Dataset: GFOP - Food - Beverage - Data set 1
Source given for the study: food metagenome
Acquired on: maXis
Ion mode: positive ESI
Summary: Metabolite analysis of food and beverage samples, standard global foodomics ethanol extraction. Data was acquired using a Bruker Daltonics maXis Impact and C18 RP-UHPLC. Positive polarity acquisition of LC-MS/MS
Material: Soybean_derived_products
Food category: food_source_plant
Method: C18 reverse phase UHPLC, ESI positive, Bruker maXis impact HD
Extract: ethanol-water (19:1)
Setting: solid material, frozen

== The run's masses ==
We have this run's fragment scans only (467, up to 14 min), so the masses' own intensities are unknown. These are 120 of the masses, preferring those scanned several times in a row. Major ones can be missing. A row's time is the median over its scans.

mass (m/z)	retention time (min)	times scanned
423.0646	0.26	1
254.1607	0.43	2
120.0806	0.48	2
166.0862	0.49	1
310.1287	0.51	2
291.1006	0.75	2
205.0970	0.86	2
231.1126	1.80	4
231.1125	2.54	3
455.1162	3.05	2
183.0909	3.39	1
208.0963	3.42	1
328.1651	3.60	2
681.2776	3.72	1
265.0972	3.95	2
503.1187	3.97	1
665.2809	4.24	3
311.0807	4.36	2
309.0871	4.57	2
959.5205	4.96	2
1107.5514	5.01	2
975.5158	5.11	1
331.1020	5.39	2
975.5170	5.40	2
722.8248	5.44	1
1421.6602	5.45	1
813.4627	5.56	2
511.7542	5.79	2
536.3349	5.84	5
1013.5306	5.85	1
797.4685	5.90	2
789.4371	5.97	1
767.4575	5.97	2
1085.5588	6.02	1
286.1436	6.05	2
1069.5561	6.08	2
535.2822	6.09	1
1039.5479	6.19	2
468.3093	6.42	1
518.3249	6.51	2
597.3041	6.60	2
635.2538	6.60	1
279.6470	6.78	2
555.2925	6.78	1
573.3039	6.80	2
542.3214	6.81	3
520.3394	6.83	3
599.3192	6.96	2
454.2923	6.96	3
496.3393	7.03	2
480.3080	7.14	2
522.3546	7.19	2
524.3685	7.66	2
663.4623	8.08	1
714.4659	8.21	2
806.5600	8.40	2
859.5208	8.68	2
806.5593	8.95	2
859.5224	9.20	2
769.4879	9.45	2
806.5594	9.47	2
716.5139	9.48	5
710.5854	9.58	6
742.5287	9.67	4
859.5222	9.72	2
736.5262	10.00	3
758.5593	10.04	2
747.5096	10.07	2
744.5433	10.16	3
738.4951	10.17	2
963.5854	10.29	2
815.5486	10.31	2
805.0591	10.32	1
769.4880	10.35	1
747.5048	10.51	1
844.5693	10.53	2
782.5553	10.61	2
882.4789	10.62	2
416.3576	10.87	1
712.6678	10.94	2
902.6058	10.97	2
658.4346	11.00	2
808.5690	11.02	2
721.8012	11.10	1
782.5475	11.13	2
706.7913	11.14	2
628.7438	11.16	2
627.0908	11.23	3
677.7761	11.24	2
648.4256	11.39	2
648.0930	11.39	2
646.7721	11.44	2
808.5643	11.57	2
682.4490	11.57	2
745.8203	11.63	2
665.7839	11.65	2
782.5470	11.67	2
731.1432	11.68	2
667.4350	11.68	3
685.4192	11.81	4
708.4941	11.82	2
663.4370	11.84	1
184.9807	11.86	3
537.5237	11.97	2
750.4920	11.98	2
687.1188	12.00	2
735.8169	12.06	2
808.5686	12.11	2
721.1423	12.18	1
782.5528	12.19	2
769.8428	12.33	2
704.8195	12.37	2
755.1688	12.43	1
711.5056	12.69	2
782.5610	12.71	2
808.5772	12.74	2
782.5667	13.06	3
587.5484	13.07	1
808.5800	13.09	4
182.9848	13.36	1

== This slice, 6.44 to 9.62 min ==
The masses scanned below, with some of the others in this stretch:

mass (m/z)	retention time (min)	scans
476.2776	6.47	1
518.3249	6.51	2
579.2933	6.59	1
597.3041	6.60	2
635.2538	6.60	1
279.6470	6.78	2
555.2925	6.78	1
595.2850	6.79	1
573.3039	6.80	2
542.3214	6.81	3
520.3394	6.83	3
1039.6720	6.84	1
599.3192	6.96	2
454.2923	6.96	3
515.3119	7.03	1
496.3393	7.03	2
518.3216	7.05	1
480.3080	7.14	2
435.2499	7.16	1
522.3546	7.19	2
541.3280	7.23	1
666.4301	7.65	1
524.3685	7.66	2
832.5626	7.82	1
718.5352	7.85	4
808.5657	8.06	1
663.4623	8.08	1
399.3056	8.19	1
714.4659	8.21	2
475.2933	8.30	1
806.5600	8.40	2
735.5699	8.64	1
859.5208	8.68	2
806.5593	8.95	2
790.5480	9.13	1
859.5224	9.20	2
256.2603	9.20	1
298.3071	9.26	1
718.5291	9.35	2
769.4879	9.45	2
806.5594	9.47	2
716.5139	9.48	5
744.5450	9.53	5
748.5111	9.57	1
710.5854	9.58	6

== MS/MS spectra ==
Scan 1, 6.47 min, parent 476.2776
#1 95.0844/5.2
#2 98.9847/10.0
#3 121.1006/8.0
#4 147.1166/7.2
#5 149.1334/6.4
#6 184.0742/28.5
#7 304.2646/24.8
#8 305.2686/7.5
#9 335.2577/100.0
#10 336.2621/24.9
Ion formula C23H43NO7P+; adduct and structure open. Confidence 1.00. Likely class: Glycerophospholipids.
Peaks:
  95.0844 = C7H11+
  98.9847 = H4O4P+
  121.1006 = C9H13+
  147.1166 = C11H15+
  335.2577 = C21H35O3+

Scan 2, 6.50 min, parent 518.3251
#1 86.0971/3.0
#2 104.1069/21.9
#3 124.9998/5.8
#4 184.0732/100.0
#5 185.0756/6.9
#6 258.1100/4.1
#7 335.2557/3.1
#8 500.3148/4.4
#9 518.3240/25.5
lysophosphatidylcholine; LPC 18:3; C26H48NO7P; [M+H]+. Double-bond position and branching are not determined.
Peaks:
  104.1069 = C5H14NO+
  124.9998 = C2H6O4P+
  184.0732 = C5H15NO4P+
  258.1100 = C8H21NO6P+
  518.3240 = C26H49NO7P+ precursor

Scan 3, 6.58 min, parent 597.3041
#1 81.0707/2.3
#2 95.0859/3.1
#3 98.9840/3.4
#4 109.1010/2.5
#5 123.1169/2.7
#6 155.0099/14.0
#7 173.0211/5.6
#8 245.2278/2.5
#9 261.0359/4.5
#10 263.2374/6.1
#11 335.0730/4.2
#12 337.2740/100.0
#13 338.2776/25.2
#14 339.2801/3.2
A weak lead: LPI 18:2, C27H49O12P, [M+H]+. Confidence 0.67.
Peaks:
  155.0099 = C3H8O5P+
  173.0211 = C3H10O6P+
  261.0359 = C6H14O9P+
  263.2374 = C18H31O+
  335.0730 = C9H20O11P+
  337.2740 = C21H37O3+

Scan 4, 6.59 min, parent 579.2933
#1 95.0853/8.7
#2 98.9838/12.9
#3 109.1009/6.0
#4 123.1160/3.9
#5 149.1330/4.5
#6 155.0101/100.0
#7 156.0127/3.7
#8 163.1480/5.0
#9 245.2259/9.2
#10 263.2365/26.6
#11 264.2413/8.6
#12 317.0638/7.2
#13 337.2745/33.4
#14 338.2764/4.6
Comes out with scan 3, and together they fit one molecule, C27H49O12P, as [M+H]+ there and [M+H-H2O]+ here. So this ion is probably C27H48O11P+.
Peaks:
  95.0853 = C7H11+
  98.9838 = H4O4P+
  109.1009 = C8H13+
  149.1330 = C11H17+
  155.0101 = C3H8O5P+
  163.1480 = C12H19+
  245.2259 = C18H29+
  263.2365 = C18H31O+

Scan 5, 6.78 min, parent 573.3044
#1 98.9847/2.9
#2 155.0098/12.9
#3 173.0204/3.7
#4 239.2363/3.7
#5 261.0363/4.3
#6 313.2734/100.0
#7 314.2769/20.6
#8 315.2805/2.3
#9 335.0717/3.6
Probably LPI 16:0, C25H49O12P, as [M+H]+. Confidence 0.90.
Peaks:
  155.0098 = C3H8O5P+
  261.0363 = C6H14O9P+
  313.2734 = C19H37O3+

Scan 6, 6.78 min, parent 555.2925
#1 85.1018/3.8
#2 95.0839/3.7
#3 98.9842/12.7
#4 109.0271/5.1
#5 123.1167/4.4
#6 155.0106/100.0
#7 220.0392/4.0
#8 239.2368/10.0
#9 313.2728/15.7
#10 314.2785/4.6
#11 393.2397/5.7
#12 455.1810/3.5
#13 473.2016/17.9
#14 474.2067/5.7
Probably LPI 16:0, C25H49O12P, as [M+H-H2O]+. Confidence 0.73.
Peaks:
  98.9842 = H4O4P+
  109.0271 = C6H5O2+
  123.1167 = C9H15+
  155.0106 = C3H8O5P+
  239.2368 = C16H31O+
  313.2728 = C19H37O3+
  393.2397 = C19H38O6P+

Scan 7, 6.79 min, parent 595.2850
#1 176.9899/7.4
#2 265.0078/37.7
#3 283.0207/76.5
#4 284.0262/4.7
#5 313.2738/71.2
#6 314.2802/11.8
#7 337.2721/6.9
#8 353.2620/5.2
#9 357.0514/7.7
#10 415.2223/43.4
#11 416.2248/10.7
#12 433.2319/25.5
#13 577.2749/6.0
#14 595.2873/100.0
Elutes with scan 5, and the two masses fit one molecule, C25H49O12P, as [M+H]+ there and [M+Na]+ here. Probably LPI 16:0, C25H49O12P, as [M+Na]+. Confidence 0.83.
Peaks:
  265.0078 = C6H11NaO8P+
  313.2738 = C19H37O3+
  337.2721 = C21H37O3+
  415.2223 = C19H37NaO6P+
  433.2319 = C19H39NaO7P+
  577.2749 = C25H47NaO11P+ loss of H2O
  595.2873 = C25H49NaO12P+ precursor

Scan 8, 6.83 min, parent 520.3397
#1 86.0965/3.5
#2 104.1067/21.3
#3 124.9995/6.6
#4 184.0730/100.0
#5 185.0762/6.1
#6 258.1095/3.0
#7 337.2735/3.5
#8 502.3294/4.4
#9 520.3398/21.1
Level 3: LPC 18:2 | C26H50NO7P | [M+H]+.
Peaks:
  104.1067 = C5H14NO+
  124.9995 = C2H6O4P+
  184.0730 = C5H15NO4P+
  502.3294 = C26H49NO6P+ loss of H2O
  520.3398 = C26H51NO7P+ precursor

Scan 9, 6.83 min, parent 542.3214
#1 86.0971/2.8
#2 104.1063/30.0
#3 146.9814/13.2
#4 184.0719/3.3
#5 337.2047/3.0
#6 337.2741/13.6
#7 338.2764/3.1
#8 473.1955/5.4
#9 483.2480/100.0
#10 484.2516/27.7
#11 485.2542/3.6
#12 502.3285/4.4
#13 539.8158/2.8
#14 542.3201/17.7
Appears at about the same time as scan 8, and the two masses fit one molecule, C26H50NO7P, as [M+H]+ there and [M+Na]+ here. The ion is then C26H50NNaO7P+.
Peaks:
  104.1063 = C5H14NO+
  146.9814 = C2H5NaO4P+
  337.2741 = C21H37O3+
  483.2480 = C23H41NaO7P+ loss of C3H9N
  502.3285 = C26H49NO6P+ loss of HNaO

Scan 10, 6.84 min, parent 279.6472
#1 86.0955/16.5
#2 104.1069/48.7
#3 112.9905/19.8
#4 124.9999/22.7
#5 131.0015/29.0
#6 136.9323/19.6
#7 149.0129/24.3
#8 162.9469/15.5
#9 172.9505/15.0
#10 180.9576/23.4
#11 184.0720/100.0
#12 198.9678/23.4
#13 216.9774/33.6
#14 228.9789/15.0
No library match. No formula scored well.

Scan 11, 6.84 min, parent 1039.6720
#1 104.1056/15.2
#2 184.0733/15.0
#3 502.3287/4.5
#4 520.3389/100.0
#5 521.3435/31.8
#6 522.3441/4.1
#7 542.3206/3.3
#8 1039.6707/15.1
Elutes with scan 8, and the two masses fit one molecule, C26H50NO7P, as [M+H]+ there and [2M+H]+ here. So this ion is probably C52H101N2O14P2+.

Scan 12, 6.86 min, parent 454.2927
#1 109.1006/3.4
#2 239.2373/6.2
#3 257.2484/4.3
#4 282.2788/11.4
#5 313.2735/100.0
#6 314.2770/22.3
lysophosphatidylethanolamine; LPE 16:0; C21H44NO7P; [M+H]+. The spectrum gives chain length, not branching or attachment site.
Peaks:
  239.2373 = C16H31O+
  282.2788 = C18H36NO+
  313.2735 = C19H37O3+

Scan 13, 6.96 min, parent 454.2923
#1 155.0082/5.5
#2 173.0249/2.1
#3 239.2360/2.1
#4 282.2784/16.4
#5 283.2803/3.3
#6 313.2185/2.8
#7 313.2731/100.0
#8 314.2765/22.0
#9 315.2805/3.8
Lipid: LPE 16:0 (C21H44NO7P, [M+H]+). The spectrum gives chain length, not branching or attachment site.
Peaks:
  282.2784 = C18H36NO+
  313.2731 = C19H37O3+

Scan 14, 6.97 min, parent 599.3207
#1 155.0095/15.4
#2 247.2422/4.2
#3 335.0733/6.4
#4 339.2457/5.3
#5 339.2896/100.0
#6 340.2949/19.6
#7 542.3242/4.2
C27H52O12P+; most likely C27H51O12P as [M+H]+. No structure assigned. Confidence 0.97. Likely class: Glycerophospholipids.
Peaks:
  155.0095 = C3H8O5P+
  247.2422 = C18H31+
  335.0733 = C9H20O11P+
  339.2896 = C21H39O3+

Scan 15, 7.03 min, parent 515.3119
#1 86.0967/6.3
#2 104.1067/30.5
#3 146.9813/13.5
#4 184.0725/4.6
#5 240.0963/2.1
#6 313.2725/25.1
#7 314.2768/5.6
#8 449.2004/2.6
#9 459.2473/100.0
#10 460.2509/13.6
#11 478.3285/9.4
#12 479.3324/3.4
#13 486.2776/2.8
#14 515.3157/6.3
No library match. No formula scored well. Losses from the precursor: C4H8 to 459.2473. Fragments with one fitting formula: 104.1067 C5H14NO+, 86.0967 C5H12N+. Commonly read as 104.1067 (choline), though other structures fit.

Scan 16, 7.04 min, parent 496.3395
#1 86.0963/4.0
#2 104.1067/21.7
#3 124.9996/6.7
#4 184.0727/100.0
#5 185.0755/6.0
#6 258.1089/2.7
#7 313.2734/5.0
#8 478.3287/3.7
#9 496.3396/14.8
Lipid: LPC 16:0 (C24H50NO7P, [M+H]+).
Peaks:
  104.1067 = C5H14NO+
  124.9996 = C2H6O4P+
  184.0727 = C5H15NO4P+
  313.2734 = C19H37O3+
  496.3396 = C24H51NO7P+ precursor

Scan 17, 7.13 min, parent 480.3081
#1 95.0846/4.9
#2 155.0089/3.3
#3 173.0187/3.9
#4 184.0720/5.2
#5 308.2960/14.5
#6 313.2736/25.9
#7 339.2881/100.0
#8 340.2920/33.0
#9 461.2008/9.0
Ion formula C23H47NO7P+; adduct and structure open. Confidence 1.00. Likely class: Glycerophospholipids.
Peaks:
  95.0846 = C7H11+
  184.0720 = C5H15NO4P+
  313.2736 = C19H37O3+
  339.2881 = C21H39O3+

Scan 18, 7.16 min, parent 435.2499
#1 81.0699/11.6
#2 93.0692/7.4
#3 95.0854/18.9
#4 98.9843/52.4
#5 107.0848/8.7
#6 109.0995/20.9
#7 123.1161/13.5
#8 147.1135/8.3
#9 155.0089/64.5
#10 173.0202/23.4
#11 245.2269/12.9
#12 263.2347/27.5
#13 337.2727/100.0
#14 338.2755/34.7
A weak lead: LPA 18:2, C21H39O7P, [M+H]+. Confidence 0.58.
Peaks:
  81.0699 = C6H9+
  93.0692 = C7H9+
  95.0854 = C7H11+
  98.9843 = H4O4P+
  107.0848 = C8H11+
  123.1161 = C9H15+
  173.0202 = C3H10O6P+
  245.2269 = C18H29+
  337.2727 = C21H37O3+ loss of H3PO4

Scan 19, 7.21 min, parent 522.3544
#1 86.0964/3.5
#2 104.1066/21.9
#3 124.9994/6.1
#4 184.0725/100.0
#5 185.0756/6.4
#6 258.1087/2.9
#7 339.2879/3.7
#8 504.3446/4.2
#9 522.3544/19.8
Fragments are those of a lysophosphatidylcholine. Mass fits LPC 18:1, C26H52NO7P, as [M+H]+.
Peaks:
  104.1066 = C5H14NO+
  124.9994 = C2H6O4P+
  184.0725 = C5H15NO4P+
  504.3446 = C26H51NO6P+ loss of H2O
  522.3544 = C26H53NO7P+ precursor

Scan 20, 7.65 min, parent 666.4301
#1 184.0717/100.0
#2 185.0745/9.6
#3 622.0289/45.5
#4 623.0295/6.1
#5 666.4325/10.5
Ion formula C33H65NO10P+; adduct and structure open. Confidence 0.97. Likely class: Glycerophospholipids.
Peaks:
  666.4325 = C33H65NO10P+ precursor

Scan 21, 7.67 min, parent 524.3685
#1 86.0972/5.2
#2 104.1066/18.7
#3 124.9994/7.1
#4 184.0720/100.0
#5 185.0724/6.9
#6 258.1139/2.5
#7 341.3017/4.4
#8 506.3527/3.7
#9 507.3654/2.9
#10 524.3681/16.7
Level 3: LPC 18:0 | C26H54NO7P | [M+H]+. Branching and the place of the chain on the backbone are not determined.
Peaks:
  104.1066 = C5H14NO+
  124.9994 = C2H6O4P+
  184.0720 = C5H15NO4P+
  524.3681 = C26H55NO7P+ precursor

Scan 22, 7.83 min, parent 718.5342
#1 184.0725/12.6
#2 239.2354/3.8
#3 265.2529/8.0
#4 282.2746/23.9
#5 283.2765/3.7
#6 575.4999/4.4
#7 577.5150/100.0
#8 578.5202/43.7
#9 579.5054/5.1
Ion formula C39H77NO8P+; adduct and structure open. Confidence 1.00. Likely class: Glycerophospholipids.
Peaks:
  184.0725 = C5H15NO4P+
  265.2529 = C18H33O+
  575.4999 = C37H67O4+
  577.5150 = C37H69O4+

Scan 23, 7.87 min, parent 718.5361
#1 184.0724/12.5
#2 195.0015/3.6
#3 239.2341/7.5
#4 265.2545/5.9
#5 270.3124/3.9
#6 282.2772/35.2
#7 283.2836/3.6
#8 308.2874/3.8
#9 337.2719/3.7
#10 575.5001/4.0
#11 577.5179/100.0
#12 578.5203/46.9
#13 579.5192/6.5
Ion formula C39H77NO8P+; adduct and structure open. Confidence 1.00. Likely class: Glycerophospholipids.
Peaks:
  184.0724 = C5H15NO4P+
  282.2772 = C18H36NO+
  577.5179 = C37H69O4+

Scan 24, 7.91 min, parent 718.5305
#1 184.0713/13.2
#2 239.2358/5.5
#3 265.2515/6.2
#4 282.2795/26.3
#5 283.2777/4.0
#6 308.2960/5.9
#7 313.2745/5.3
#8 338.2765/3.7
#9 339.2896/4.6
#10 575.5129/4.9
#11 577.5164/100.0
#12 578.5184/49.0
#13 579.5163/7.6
Best ion formula, uncertain: C35H76NO13+. The call may need more than this one scan.

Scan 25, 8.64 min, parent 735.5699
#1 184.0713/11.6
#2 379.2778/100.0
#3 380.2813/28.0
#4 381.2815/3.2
Best ion formula, uncertain: C42H80NaO8+. This scan alone may not settle the call. Some main peaks are unassigned, so the spectrum may be mixed.

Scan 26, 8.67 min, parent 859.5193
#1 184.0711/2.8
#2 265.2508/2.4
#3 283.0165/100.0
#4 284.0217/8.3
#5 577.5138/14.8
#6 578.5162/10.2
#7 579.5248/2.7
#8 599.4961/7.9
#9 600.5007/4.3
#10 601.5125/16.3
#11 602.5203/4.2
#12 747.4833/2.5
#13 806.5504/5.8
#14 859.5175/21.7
Best ion formula, uncertain: C43H79NaO13P+. What was isolated is the M+2 isotope of that ion.

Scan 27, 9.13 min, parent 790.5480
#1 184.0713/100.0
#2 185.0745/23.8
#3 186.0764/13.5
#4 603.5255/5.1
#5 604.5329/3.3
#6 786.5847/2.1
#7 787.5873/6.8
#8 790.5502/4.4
Best ion formula, uncertain: C42H79NO10P+. What was isolated is the M+2 isotope of that ion.

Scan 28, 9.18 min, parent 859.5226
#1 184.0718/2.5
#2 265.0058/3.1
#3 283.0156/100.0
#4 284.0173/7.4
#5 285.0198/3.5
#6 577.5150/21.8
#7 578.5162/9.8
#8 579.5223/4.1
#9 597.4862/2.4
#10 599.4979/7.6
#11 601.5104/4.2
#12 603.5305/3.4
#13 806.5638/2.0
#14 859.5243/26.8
Probably PI 34:2, C43H79O13P, as [M+Na]+. What was isolated is the M+2 isotope of that ion. Confidence 0.90.

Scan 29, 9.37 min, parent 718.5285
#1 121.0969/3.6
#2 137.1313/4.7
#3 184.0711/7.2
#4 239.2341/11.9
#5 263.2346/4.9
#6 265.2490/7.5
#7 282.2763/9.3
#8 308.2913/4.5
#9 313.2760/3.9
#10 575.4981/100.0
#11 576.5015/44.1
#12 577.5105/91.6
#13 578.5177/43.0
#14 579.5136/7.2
Ion formula C39H75NO8P+; adduct and structure open. Confidence 0.93. Likely class: Glycerophospholipids. What was isolated is the M+2 isotope of that ion.

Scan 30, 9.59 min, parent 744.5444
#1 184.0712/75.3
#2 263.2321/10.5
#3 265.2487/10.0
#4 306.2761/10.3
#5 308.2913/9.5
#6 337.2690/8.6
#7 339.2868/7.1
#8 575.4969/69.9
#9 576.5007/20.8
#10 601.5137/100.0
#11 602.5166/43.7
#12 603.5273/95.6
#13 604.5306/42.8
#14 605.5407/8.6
Best ion formula, uncertain: C41H77NO8P+. What was isolated is the M+2 isotope of that ion.

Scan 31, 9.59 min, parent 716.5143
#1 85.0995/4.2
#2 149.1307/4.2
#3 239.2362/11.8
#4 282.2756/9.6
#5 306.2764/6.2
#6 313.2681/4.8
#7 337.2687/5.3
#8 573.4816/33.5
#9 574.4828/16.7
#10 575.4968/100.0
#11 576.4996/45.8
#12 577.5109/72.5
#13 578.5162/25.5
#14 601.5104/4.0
Best ion formula, uncertain: C39H73NO8P+. What was isolated is the M+2 isotope of that ion. Confidence 0.77.

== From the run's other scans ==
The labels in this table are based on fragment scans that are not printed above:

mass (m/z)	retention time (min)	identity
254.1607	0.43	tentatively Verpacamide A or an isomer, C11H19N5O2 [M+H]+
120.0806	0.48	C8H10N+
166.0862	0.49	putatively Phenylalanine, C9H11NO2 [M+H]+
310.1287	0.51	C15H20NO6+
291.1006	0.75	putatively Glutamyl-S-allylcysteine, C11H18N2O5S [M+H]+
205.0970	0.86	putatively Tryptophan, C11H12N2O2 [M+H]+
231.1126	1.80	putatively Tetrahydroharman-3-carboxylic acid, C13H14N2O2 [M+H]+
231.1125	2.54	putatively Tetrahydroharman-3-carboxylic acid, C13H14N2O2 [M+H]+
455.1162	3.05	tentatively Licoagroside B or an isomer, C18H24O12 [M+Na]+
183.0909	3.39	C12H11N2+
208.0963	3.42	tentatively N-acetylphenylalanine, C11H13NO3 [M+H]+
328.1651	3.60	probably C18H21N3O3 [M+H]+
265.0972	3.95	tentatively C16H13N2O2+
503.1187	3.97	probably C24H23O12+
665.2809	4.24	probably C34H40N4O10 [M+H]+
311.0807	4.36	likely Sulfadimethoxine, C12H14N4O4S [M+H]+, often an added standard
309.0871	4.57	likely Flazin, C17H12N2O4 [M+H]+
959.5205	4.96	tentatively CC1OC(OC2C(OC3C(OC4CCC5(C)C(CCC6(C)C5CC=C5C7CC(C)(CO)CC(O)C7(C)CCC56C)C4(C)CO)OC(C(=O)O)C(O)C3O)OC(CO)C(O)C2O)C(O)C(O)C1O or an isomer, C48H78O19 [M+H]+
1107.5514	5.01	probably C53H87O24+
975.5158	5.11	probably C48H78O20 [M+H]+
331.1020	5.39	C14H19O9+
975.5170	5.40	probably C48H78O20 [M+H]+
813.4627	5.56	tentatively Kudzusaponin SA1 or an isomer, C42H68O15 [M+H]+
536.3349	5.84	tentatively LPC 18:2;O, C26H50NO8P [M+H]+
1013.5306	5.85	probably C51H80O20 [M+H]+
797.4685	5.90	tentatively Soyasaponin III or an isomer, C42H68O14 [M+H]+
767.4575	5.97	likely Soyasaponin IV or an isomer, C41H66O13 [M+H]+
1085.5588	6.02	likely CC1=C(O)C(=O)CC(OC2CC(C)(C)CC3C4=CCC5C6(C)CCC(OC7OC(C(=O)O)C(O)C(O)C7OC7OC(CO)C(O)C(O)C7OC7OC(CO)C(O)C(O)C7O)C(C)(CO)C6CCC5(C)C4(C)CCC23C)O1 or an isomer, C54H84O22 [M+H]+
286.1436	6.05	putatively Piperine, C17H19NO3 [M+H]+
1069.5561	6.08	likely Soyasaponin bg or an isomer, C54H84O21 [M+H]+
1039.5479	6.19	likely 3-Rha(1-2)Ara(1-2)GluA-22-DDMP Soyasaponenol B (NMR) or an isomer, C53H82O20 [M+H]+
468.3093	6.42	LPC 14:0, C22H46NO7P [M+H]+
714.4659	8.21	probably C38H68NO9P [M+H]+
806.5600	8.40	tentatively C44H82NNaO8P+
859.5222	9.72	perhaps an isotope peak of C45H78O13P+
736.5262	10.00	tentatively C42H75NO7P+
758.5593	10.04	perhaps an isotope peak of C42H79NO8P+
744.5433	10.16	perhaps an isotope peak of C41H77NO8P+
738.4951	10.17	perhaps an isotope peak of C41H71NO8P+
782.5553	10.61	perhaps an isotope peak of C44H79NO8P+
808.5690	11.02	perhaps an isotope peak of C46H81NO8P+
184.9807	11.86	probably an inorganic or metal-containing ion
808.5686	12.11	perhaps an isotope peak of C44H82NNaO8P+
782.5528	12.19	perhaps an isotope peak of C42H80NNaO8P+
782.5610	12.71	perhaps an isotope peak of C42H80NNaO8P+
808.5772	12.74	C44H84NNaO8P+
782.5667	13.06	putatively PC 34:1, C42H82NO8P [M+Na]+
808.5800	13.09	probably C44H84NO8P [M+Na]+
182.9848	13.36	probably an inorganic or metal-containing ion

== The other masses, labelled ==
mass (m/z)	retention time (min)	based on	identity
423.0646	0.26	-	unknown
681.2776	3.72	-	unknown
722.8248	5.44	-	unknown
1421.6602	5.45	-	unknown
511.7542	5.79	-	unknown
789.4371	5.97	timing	probably [M+Na]+ of the molecule that gives 767.4575 (likely Soyasaponin IV or an isomer)
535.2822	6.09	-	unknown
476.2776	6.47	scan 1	C23H43NO7P+
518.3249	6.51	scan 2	LPC 18:3, C26H48NO7P [M+H]+
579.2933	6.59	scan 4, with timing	probably [M+H-H2O]+ of the molecule that gives 597.3041 (tentatively LPI 18:2)
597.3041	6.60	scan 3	tentatively LPI 18:2, C27H49O12P [M+H]+
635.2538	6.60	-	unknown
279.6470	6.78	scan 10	unknown
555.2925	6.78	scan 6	likely LPI 16:0, C25H49O12P [M+H-H2O]+
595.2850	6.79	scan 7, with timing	probably [M+Na]+ of the molecule that gives 573.3039 (likely LPI 16:0)
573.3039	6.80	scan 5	likely LPI 16:0, C25H49O12P [M+H]+
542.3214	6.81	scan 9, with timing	probably [M+Na]+ of the molecule that gives 520.3394 (LPC 18:2)
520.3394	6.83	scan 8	LPC 18:2, C26H50NO7P [M+H]+
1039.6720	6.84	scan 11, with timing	probably [2M+H]+ of the molecule that gives 520.3394 (LPC 18:2)
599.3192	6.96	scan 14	probably C27H51O12P [M+H]+
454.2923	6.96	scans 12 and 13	LPE 16:0, C21H44NO7P [M+H]+
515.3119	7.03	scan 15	unknown
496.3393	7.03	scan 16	LPC 16:0, C24H50NO7P [M+H]+
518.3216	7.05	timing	probably [M+Na]+ of the molecule that gives 496.3393 (LPC 16:0)
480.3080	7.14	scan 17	C23H47NO7P+
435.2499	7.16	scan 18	tentatively LPA 18:2, C21H39O7P [M+H]+
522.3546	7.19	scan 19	LPC 18:1, C26H52NO7P [M+H]+
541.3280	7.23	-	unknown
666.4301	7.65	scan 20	C33H65NO10P+
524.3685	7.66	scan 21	LPC 18:0, C26H54NO7P [M+H]+
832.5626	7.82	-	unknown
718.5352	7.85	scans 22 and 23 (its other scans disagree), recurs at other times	C39H77NO8P+ (perhaps background, or a peak's tail)
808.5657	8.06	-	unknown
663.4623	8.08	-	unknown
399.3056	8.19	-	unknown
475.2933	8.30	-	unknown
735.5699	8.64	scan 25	tentatively C42H80NaO8+ (the spectrum may be mixed)
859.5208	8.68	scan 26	perhaps an isotope peak of C43H79NaO13P+
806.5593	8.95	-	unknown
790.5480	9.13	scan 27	perhaps an isotope peak of C42H79NO10P+
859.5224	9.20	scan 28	perhaps an isotope peak of C43H79NaO13P+
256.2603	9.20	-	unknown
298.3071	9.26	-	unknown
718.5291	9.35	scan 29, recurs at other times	perhaps an isotope peak of C39H75NO8P+ (perhaps background, or a peak's tail)
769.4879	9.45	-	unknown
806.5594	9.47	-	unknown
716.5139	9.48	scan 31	perhaps an isotope peak of C39H73NO8P+
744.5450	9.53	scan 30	perhaps an isotope peak of C41H77NO8P+
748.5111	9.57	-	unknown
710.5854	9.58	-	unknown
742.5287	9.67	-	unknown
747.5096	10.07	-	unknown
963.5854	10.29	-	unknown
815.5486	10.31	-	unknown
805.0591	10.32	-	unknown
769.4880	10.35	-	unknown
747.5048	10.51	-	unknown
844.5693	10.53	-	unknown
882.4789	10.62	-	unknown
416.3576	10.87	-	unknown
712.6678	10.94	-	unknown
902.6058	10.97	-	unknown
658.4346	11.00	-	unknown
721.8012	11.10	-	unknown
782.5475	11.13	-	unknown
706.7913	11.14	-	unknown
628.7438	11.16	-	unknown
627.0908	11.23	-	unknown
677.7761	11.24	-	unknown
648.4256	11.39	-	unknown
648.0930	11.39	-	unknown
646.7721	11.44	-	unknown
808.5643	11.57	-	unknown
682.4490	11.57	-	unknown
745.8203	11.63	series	probably an ethoxylated polymer, in a series 44.026 Da apart in neutral mass
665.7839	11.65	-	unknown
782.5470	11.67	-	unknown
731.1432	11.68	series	probably an ethoxylated polymer, in a series 44.026 Da apart in neutral mass
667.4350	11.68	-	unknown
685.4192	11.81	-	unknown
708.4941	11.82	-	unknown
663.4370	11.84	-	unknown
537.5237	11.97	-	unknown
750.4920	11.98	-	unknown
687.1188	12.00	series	probably an ethoxylated polymer, in a series 44.026 Da apart in neutral mass
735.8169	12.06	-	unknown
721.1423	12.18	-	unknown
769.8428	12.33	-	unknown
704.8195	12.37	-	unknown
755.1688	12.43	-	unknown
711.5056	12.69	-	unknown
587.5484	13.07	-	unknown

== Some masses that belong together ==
- At 5.97 min, 2 masses probably come from one molecule, likely Soyasaponin IV or an isomer (C41H66O13): 767.4575 [M+H]+ and 789.4371 [M+Na]+.
- At 6.60 min, 2 masses probably come from one molecule, tentatively LPI 18:2 (C27H49O12P): 597.3041 [M+H]+ and 579.2933 [M+H-H2O]+.
- At 6.80 min, 2 masses probably come from one molecule, likely LPI 16:0 (C25H49O12P): 573.3039 [M+H]+ and 595.2850 [M+Na]+.
- At 6.83 min, 3 masses probably come from one molecule, LPC 18:2 (C26H50NO7P): 520.3394 [M+H]+, 542.3214 [M+Na]+ and 1039.6720 [2M+H]+.
- At 7.03 min, 2 masses probably come from one molecule, LPC 16:0 (C24H50NO7P): 496.3393 [M+H]+ and 518.3216 [M+Na]+.